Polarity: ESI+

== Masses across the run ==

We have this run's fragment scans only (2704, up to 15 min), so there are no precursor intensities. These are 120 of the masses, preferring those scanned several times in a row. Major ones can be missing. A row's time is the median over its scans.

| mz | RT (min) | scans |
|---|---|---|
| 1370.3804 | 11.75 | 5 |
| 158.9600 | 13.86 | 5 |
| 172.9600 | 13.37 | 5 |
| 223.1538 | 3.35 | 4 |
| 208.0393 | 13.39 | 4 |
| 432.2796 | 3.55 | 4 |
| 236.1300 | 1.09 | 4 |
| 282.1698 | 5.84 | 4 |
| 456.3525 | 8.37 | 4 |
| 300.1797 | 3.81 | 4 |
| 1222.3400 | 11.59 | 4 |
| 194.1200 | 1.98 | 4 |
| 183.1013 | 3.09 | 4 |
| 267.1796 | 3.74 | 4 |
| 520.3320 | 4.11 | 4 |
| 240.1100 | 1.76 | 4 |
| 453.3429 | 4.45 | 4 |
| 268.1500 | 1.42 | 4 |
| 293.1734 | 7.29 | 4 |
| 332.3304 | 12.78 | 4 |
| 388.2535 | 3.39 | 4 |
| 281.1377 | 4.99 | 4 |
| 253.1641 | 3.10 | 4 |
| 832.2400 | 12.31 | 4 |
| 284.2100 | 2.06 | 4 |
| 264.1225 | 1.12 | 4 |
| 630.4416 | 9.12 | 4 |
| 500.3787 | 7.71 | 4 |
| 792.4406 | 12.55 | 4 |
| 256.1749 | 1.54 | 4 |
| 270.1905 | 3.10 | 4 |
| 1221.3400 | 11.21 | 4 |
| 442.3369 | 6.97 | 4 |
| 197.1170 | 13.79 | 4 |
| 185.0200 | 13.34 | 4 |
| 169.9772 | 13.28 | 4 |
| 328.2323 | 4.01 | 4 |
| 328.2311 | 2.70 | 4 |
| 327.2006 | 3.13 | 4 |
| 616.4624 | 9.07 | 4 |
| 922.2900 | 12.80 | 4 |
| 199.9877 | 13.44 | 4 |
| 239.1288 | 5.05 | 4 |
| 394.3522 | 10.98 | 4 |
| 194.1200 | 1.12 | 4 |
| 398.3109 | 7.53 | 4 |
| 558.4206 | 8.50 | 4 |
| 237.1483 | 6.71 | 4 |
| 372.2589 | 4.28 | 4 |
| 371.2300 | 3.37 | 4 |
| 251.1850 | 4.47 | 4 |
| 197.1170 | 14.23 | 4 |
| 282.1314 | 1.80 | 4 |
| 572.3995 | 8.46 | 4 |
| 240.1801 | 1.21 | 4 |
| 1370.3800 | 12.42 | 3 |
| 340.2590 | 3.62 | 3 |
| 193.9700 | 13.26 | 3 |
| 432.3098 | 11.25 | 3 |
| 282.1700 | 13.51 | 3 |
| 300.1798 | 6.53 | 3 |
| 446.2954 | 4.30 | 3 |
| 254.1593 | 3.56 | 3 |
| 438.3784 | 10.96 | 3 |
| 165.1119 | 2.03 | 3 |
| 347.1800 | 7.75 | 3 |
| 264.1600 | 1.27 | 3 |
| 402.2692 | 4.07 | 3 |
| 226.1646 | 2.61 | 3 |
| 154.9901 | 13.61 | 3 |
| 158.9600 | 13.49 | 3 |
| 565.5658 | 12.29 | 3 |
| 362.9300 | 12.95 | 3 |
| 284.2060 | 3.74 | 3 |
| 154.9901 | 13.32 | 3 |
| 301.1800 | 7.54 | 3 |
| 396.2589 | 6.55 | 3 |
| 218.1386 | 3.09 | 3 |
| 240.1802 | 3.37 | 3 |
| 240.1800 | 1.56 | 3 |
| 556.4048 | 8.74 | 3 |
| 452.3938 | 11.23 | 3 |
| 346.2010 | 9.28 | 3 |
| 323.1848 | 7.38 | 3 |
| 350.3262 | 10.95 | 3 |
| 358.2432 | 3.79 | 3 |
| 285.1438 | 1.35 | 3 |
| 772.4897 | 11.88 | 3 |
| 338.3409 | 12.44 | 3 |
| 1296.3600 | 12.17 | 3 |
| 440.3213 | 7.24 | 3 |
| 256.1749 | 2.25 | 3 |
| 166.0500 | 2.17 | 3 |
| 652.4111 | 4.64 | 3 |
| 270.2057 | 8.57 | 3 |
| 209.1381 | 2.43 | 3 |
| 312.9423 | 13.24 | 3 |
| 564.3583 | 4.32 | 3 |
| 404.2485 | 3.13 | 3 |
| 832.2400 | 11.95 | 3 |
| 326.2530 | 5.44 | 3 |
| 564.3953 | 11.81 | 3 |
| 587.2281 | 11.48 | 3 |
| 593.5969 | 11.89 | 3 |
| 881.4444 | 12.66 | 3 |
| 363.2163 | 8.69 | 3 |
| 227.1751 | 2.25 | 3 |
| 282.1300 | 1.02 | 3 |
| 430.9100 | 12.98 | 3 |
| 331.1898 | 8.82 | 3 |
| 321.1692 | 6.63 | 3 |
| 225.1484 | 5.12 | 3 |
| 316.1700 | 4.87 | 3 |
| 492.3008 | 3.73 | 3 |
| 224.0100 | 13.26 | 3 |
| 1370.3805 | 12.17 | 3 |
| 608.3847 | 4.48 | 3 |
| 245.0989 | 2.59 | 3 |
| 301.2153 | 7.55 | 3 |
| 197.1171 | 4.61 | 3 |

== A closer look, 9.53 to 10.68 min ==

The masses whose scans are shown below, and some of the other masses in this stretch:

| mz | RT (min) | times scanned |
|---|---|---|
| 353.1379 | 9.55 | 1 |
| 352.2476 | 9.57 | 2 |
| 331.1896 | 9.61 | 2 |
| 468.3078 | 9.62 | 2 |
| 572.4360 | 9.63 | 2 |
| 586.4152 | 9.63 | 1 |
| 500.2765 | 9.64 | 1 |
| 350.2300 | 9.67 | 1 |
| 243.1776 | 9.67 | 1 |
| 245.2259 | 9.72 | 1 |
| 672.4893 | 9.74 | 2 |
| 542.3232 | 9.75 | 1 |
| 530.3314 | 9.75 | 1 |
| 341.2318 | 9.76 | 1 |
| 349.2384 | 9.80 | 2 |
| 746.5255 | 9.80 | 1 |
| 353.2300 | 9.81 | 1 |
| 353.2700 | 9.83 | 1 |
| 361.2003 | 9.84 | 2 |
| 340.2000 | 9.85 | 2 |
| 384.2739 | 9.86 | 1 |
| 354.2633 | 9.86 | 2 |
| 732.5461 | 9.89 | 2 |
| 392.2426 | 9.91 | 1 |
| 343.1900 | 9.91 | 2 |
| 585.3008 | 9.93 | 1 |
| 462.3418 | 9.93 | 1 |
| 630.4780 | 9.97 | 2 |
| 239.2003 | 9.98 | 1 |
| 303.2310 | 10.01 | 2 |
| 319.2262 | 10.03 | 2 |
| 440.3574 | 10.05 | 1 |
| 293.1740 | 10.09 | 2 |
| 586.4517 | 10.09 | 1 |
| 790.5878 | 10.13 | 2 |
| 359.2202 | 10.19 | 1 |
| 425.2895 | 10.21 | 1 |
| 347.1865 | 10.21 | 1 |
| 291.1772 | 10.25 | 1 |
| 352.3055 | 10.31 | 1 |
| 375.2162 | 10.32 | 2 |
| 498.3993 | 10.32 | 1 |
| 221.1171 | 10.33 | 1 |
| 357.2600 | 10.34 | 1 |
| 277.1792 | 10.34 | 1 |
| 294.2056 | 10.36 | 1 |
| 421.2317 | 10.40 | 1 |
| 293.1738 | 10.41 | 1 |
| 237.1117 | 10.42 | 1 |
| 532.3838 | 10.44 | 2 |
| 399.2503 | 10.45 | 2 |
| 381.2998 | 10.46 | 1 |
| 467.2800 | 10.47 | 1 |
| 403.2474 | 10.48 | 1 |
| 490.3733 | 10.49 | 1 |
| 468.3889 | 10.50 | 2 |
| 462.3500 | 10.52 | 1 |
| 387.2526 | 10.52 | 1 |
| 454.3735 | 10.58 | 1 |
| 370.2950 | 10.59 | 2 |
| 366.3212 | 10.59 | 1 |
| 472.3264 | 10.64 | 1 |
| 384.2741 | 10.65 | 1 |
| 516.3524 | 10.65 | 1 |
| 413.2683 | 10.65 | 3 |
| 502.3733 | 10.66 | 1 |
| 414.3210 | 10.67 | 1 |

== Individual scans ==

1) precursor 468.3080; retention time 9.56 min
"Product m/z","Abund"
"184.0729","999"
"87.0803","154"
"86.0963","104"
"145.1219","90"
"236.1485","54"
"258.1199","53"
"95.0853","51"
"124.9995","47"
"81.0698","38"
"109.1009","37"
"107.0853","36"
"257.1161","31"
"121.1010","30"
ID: Composition C22H47NO7P+; not identified further. Class: Glycerophospholipids.

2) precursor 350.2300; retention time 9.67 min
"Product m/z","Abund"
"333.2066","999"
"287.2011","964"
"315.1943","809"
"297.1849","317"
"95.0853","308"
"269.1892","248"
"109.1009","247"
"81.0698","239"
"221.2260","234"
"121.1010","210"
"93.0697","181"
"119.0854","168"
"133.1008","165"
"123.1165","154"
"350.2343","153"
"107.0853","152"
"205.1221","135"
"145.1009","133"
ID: Fragments with one fitting formula: 119.0854 C9H11+, 109.1009 C8H13+, 95.0853 C7H11+, 93.0697 C7H9+, 81.0698 C6H9+. No confident formula. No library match.

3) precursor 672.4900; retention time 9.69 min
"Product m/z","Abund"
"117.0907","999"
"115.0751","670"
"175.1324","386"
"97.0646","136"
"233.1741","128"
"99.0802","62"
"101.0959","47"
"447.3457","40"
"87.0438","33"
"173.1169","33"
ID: Fragment formulas: 175.1324 C9H19O3+, 117.0907 C6H13O2+, 115.0751 C6H11O2+, 97.0646 C6H9O+. Likely formula C33H66O12 ([M+NH4]+, ion C33H70NO12+).
Candidates for C33H66O12 [M+NH4]+, with the chance of each: 0.13 CC(O)COC(C)COC(C)COC(C)COC(C)COC(C)COC(C)COC(C)COC(C)COC(C)COCC1CO1 (in silico); 0.87 other

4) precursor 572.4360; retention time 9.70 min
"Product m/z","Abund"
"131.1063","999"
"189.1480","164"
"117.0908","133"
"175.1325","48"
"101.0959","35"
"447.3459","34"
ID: Likely formula C28H58O10 ([M+NH4]+, ion C28H62NO10+). Class: Organooxygen compounds.
Candidates for C28H58O10 [M+NH4]+, with the chance of each: 0.24 COCC(C)OCC(C)OCC(C)OCC(C)OCC(C)OCC(C)OCC(C)OCC(C)OCC(C)O; 0.09 COC(C)COC(C)COC(C)COC(C)COC(C)COC(C)COC(C)COC(C)COC(C)CO; 0.67 other

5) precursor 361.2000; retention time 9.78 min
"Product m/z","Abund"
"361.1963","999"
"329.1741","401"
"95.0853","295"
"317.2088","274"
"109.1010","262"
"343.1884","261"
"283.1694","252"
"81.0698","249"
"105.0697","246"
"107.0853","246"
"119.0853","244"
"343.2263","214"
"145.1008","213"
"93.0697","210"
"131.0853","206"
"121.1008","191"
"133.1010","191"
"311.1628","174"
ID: Neutral losses: H2O to 343.1884, CH4O to 329.1741. Fragments with one fitting formula: 109.1010 C8H13+, 107.0853 C8H11+, 105.0697 C8H9+, 95.0853 C7H11+, 81.0698 C6H9+. No confident formula. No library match.

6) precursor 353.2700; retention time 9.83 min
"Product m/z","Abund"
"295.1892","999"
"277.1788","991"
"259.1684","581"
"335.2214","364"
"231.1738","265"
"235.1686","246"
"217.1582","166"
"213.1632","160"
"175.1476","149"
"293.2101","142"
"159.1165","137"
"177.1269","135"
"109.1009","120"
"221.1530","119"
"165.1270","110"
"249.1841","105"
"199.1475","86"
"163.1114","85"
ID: Fragments with one fitting formula: 165.1270 C11H17O+, 163.1114 C11H15O+, 109.1009 C8H13+. No confident formula. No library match.

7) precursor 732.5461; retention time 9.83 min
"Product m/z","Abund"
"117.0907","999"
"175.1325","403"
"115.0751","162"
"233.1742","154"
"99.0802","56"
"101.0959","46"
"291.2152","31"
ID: Likely PPG (12), CC(O)COC(C)COC(C)COC(C)COC(C)COC(C)COC(C)COC(C)COC(C)COC(C)COC(C)COC(C)CO (C36H74O13, [M+NH4]+). Class: Organooxygen compounds.
Candidates for C36H74O13 [M+NH4]+, with the chance of each: 0.89 PPG (12), CC(O)COC(C)COC(C)COC(C)COC(C)COC(C)COC(C)COC(C)COC(C)COC(C)COC(C)COC(C)CO; 0.11 other

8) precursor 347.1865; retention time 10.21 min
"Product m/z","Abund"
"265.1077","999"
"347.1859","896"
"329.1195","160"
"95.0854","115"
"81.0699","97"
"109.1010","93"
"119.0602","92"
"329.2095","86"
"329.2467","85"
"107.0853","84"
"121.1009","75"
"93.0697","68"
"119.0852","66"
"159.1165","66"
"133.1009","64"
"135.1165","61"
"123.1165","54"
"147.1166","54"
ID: Fragments with one fitting formula: 119.0602 C7H7N2+, 109.1010 C8H13+, 107.0853 C8H11+, 95.0854 C7H11+, 81.0699 C6H9+. Tentative formulas, best first: C21H23N4O+ 0.16. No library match.

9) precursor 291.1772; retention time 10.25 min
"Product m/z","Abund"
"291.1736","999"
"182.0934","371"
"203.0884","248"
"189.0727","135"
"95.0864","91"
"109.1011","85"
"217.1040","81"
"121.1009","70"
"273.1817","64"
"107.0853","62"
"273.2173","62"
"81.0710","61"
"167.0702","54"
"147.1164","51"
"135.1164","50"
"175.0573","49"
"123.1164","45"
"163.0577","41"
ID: Fragments with one fitting formula: 147.1164 C11H15+, 135.1164 C10H15+, 123.1164 C9H15+, 109.1011 C8H13+, 107.0853 C8H11+. No confident formula. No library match.

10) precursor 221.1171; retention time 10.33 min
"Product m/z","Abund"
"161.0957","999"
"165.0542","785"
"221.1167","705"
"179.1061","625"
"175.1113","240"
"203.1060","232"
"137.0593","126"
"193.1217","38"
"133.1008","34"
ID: Assigned product ions: 179.1061 C11H15O2+, 175.1113 C12H15O+, 165.0542 C9H9O3+, 161.0957 C11H13O+. Composition C13H17O3+; not identified further.

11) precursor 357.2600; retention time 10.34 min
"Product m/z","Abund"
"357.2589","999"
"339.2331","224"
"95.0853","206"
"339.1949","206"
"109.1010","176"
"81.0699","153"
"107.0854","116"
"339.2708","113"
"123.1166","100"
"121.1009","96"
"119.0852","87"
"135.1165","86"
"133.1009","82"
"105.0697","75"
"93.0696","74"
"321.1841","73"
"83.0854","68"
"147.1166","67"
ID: Likely formula C18H38O5 ([M+Na]+, ion C18H38NaO5+). Class: Organooxygen compounds. Another ion of the same compound would help confirm this.

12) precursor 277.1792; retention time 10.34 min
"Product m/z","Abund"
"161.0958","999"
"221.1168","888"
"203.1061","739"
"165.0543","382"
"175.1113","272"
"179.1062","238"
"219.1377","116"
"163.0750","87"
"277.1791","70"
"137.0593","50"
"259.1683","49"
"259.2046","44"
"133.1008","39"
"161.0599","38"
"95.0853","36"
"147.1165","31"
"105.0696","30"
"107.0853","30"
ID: Composition C17H25O3+; not identified further.

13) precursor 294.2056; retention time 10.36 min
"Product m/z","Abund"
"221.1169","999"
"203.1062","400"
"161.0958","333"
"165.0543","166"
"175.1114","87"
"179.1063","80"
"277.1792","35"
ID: Composition C17H28NO3+; not identified further. Class: Benzene and substituted derivatives.

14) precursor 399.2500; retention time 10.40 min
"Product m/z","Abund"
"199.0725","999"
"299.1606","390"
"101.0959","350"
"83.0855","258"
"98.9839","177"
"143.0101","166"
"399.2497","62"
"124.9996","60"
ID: [M+H]+, C18H39O7P, CCCCOCCOP(=O)(OCCOCCCC)OCCOCCCC, Tri(butoxyethyl)phosphate [level 2]. (Organic acids and derivatives / Organic phosphoric acids and derivatives)

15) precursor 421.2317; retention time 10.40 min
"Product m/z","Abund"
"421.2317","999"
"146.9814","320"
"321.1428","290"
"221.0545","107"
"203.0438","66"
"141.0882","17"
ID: Comes out with scan 14, and together they fit one molecule, C18H39O7P, as [M+H]+ there and [M+Na]+ here. The ion is then C18H39NaO7P+.
Candidates for C18H39O7P [M+Na]+, with the chance of each: 0.17 Tri(butoxyethyl)phosphate, CCCCOCCOP(=O)(OCCOCCCC)OCCOCCCC; 0.83 other

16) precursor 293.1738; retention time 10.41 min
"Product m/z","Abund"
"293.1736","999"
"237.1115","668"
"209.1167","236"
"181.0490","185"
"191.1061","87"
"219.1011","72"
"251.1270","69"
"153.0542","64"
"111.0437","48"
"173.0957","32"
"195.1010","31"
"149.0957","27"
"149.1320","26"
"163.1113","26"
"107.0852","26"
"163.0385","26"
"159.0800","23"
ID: Composition C17H25O4+; not identified further.

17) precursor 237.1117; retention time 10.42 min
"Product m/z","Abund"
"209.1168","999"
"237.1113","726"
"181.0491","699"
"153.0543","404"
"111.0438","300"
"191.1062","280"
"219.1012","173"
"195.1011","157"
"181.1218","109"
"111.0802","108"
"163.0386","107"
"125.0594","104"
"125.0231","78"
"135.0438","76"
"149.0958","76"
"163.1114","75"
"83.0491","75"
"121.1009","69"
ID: Fragment formulas: 209.1168 C12H17O3+, 181.0491 C9H9O4+, 153.0543 C8H9O3+. Composition C13H17O4+; not identified further.

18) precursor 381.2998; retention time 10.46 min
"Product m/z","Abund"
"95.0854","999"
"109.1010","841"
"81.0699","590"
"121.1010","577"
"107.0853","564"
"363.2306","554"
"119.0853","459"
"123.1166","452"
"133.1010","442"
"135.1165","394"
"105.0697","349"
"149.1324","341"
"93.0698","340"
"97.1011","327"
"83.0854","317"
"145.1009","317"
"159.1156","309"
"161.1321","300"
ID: Likely formula C23H40O4 ([M+H]+, ion C23H41O4+).

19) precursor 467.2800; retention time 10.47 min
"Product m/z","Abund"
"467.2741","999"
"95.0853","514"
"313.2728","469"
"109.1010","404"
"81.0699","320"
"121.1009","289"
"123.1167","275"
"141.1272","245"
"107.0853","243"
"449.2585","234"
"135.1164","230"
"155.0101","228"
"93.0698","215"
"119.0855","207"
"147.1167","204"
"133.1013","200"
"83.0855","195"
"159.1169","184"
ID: Fragments with one fitting formula: 141.1272 C9H17O+, 123.1167 C9H15+, 109.1010 C8H13+, 95.0853 C7H11+, 81.0699 C6H9+. Tentative formulas, best first: C29H39O5+ 0.22. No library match.

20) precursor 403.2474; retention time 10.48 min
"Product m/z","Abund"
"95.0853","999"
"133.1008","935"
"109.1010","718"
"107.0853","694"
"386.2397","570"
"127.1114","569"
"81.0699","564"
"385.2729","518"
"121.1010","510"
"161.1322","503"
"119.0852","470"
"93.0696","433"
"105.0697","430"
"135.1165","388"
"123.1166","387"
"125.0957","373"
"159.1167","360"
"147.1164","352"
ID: Composition C24H35O5+; not identified further.

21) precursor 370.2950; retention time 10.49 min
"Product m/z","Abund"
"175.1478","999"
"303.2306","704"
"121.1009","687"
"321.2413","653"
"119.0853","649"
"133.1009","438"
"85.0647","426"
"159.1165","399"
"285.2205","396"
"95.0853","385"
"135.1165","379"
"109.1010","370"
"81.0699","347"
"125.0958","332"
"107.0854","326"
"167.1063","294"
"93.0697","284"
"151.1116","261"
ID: Peaks explained: 321.2413 C20H33O3+, 303.2306 C20H31O2+, 285.2205 C20H29O+, 175.1478 C13H19+, 119.0853 C9H11+, 85.0647 C5H9O+. Composition C21H40NO4+; not identified further.

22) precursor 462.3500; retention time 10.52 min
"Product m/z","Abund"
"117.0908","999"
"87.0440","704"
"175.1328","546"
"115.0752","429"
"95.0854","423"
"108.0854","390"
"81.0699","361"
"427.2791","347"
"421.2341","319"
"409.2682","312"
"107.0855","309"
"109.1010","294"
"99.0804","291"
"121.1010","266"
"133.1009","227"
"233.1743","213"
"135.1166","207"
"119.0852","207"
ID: Fragments with one fitting formula: 117.0908 C6H13O2+, 115.0752 C6H11O2+, 95.0854 C7H11+, 87.0440 C4H7O2+, 81.0699 C6H9+. No confident formula. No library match.

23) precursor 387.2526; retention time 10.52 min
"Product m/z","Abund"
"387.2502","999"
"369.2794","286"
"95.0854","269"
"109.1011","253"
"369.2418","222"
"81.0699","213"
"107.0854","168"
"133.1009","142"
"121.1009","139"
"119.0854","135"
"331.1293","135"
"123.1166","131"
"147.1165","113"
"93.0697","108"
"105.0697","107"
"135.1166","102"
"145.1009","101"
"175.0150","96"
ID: Neutral losses: H2O to 369.2418. Composition C24H35O4+; not identified further.
Candidates for C24H34O4 [M+H]+, with the chance of each: 0.16 Bufalin, CC12CCC(O)CC1CCC1C2CCC2(C)C(c3ccc(=O)oc3)CCC12O; 0.04 Atranone D, CC1=CC2C(=C(C)CCC3(C)C(=O)C=C(C(C)C)C3CC1)OC(=O)C2C(C)O; 0.80 other

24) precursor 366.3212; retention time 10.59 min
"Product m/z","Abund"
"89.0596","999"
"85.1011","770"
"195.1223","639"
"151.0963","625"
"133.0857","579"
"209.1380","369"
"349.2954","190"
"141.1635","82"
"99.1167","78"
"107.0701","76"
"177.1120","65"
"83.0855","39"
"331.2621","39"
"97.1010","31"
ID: Likely formula C19H40O5 ([M+NH4]+, ion C19H44NO5+). Class: Organooxygen compounds.
Candidates for C19H40O5 [M+NH4]+, with the chance of each: 0.49 2-[2-[2-(2-undecoxyethoxy)ethoxy]ethoxy]ethanol, CCCCCCCCCCCOCCOCCOCCOCCO; 0.51 other

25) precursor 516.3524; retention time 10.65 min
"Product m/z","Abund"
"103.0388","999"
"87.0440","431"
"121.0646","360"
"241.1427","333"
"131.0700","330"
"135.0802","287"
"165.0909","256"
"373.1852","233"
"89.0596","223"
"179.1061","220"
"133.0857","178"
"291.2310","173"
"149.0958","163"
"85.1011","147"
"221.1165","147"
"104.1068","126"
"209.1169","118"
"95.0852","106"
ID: Peaks explained: 241.1427 C13H21O4+, 135.0802 C9H11O+, 131.0700 C6H11O3+, 121.0646 C8H9O+, 103.0388 C4H7O3+, 87.0440 C4H7O2+. Composition C27H50NO8+; not identified further.

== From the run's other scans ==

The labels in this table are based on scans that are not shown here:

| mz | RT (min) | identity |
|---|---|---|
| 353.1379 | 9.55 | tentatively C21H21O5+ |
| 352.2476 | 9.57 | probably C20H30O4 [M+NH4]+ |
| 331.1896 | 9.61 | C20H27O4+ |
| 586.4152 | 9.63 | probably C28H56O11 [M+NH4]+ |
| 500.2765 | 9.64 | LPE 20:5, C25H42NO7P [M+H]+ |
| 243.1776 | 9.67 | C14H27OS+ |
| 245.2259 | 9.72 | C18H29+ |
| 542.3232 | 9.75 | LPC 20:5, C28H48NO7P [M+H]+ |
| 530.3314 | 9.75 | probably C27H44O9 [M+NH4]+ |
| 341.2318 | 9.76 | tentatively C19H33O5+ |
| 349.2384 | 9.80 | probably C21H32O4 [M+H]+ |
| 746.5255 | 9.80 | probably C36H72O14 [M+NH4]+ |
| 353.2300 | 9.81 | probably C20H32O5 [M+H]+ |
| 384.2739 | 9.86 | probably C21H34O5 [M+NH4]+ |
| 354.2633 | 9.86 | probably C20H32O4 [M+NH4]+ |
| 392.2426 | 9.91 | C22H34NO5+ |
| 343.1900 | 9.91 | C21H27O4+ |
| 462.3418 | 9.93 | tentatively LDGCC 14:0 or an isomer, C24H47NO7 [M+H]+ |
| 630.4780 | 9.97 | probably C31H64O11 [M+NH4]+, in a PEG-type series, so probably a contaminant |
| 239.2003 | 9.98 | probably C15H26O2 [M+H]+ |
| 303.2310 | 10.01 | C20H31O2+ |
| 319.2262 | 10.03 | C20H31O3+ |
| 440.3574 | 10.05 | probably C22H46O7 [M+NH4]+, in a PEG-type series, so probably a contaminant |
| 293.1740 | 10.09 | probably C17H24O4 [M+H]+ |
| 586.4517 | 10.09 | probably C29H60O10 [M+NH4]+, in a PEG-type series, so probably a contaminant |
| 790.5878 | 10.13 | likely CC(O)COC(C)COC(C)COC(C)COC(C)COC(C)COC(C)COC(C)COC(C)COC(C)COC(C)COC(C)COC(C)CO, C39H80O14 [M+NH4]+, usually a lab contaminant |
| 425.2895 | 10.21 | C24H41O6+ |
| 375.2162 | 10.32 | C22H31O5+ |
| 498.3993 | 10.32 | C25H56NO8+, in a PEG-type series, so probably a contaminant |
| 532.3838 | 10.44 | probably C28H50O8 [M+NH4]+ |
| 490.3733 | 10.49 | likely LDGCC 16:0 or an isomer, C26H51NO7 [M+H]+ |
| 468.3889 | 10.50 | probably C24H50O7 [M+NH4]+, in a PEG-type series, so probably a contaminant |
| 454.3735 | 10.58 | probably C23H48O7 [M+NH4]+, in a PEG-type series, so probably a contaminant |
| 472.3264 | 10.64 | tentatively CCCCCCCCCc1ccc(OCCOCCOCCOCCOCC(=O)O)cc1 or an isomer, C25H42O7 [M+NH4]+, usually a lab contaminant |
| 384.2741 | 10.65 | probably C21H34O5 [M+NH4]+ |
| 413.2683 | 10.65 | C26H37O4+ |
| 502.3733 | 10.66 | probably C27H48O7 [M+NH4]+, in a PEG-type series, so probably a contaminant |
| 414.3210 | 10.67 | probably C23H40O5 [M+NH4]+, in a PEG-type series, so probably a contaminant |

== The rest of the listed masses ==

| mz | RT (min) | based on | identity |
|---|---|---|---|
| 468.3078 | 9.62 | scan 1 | C22H47NO7P+ |
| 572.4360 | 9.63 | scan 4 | probably C28H58O10 [M+NH4]+ |
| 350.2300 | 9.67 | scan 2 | no label |
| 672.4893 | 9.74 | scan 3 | probably C33H66O12 [M+NH4]+ |
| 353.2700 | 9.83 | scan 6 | no label |
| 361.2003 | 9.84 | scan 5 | no label |
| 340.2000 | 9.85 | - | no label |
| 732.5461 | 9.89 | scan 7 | likely PPG (12), C36H74O13 [M+NH4]+, usually a lab contaminant |
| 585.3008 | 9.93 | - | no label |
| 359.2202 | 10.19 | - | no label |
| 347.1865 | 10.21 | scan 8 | no label |
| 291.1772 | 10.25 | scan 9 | no label |
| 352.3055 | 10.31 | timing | probably [M+NH4]+ of the molecule that gives 357.2600 (C18H38O5) |
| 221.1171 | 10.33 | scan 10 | C13H17O3+ |
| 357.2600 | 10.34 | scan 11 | probably C18H38O5 [M+Na]+ |
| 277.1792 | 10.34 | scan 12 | C17H25O3+ |
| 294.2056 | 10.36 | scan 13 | C17H28NO3+ |
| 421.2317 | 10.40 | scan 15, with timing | probably [M+Na]+ of the molecule that gives 399.2503 (putatively Tri(butoxyethyl)phosphate), usually a lab contaminant |
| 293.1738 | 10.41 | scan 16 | C17H25O4+ |
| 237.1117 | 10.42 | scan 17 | C13H17O4+ |
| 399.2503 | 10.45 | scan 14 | putatively Tri(butoxyethyl)phosphate, C18H39O7P [M+H]+, usually a lab contaminant |
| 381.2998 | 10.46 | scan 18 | probably C23H40O4 [M+H]+ |
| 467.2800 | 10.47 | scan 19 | no label |
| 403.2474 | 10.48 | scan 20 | C24H35O5+ |
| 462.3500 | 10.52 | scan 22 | no label |
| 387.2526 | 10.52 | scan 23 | C24H35O4+ |
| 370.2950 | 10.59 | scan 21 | C21H40NO4+, in a PEG-type series, so probably a contaminant |
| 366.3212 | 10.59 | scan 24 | probably C19H40O5 [M+NH4]+, in a PEG-type series, so probably a contaminant |
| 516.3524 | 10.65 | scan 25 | C27H50NO8+ |

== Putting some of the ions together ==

- At 10.34 min, 2 masses probably come from one molecule, C18H38O5: 357.2600 [M+Na]+ and 352.3055 [M+NH4]+.
- At 10.45 min, 2 masses probably come from one molecule, putatively Tri(butoxyethyl)phosphate (C18H39O7P), usually a lab contaminant: 399.2503 [M+H]+ and 421.2317 [M+Na]+.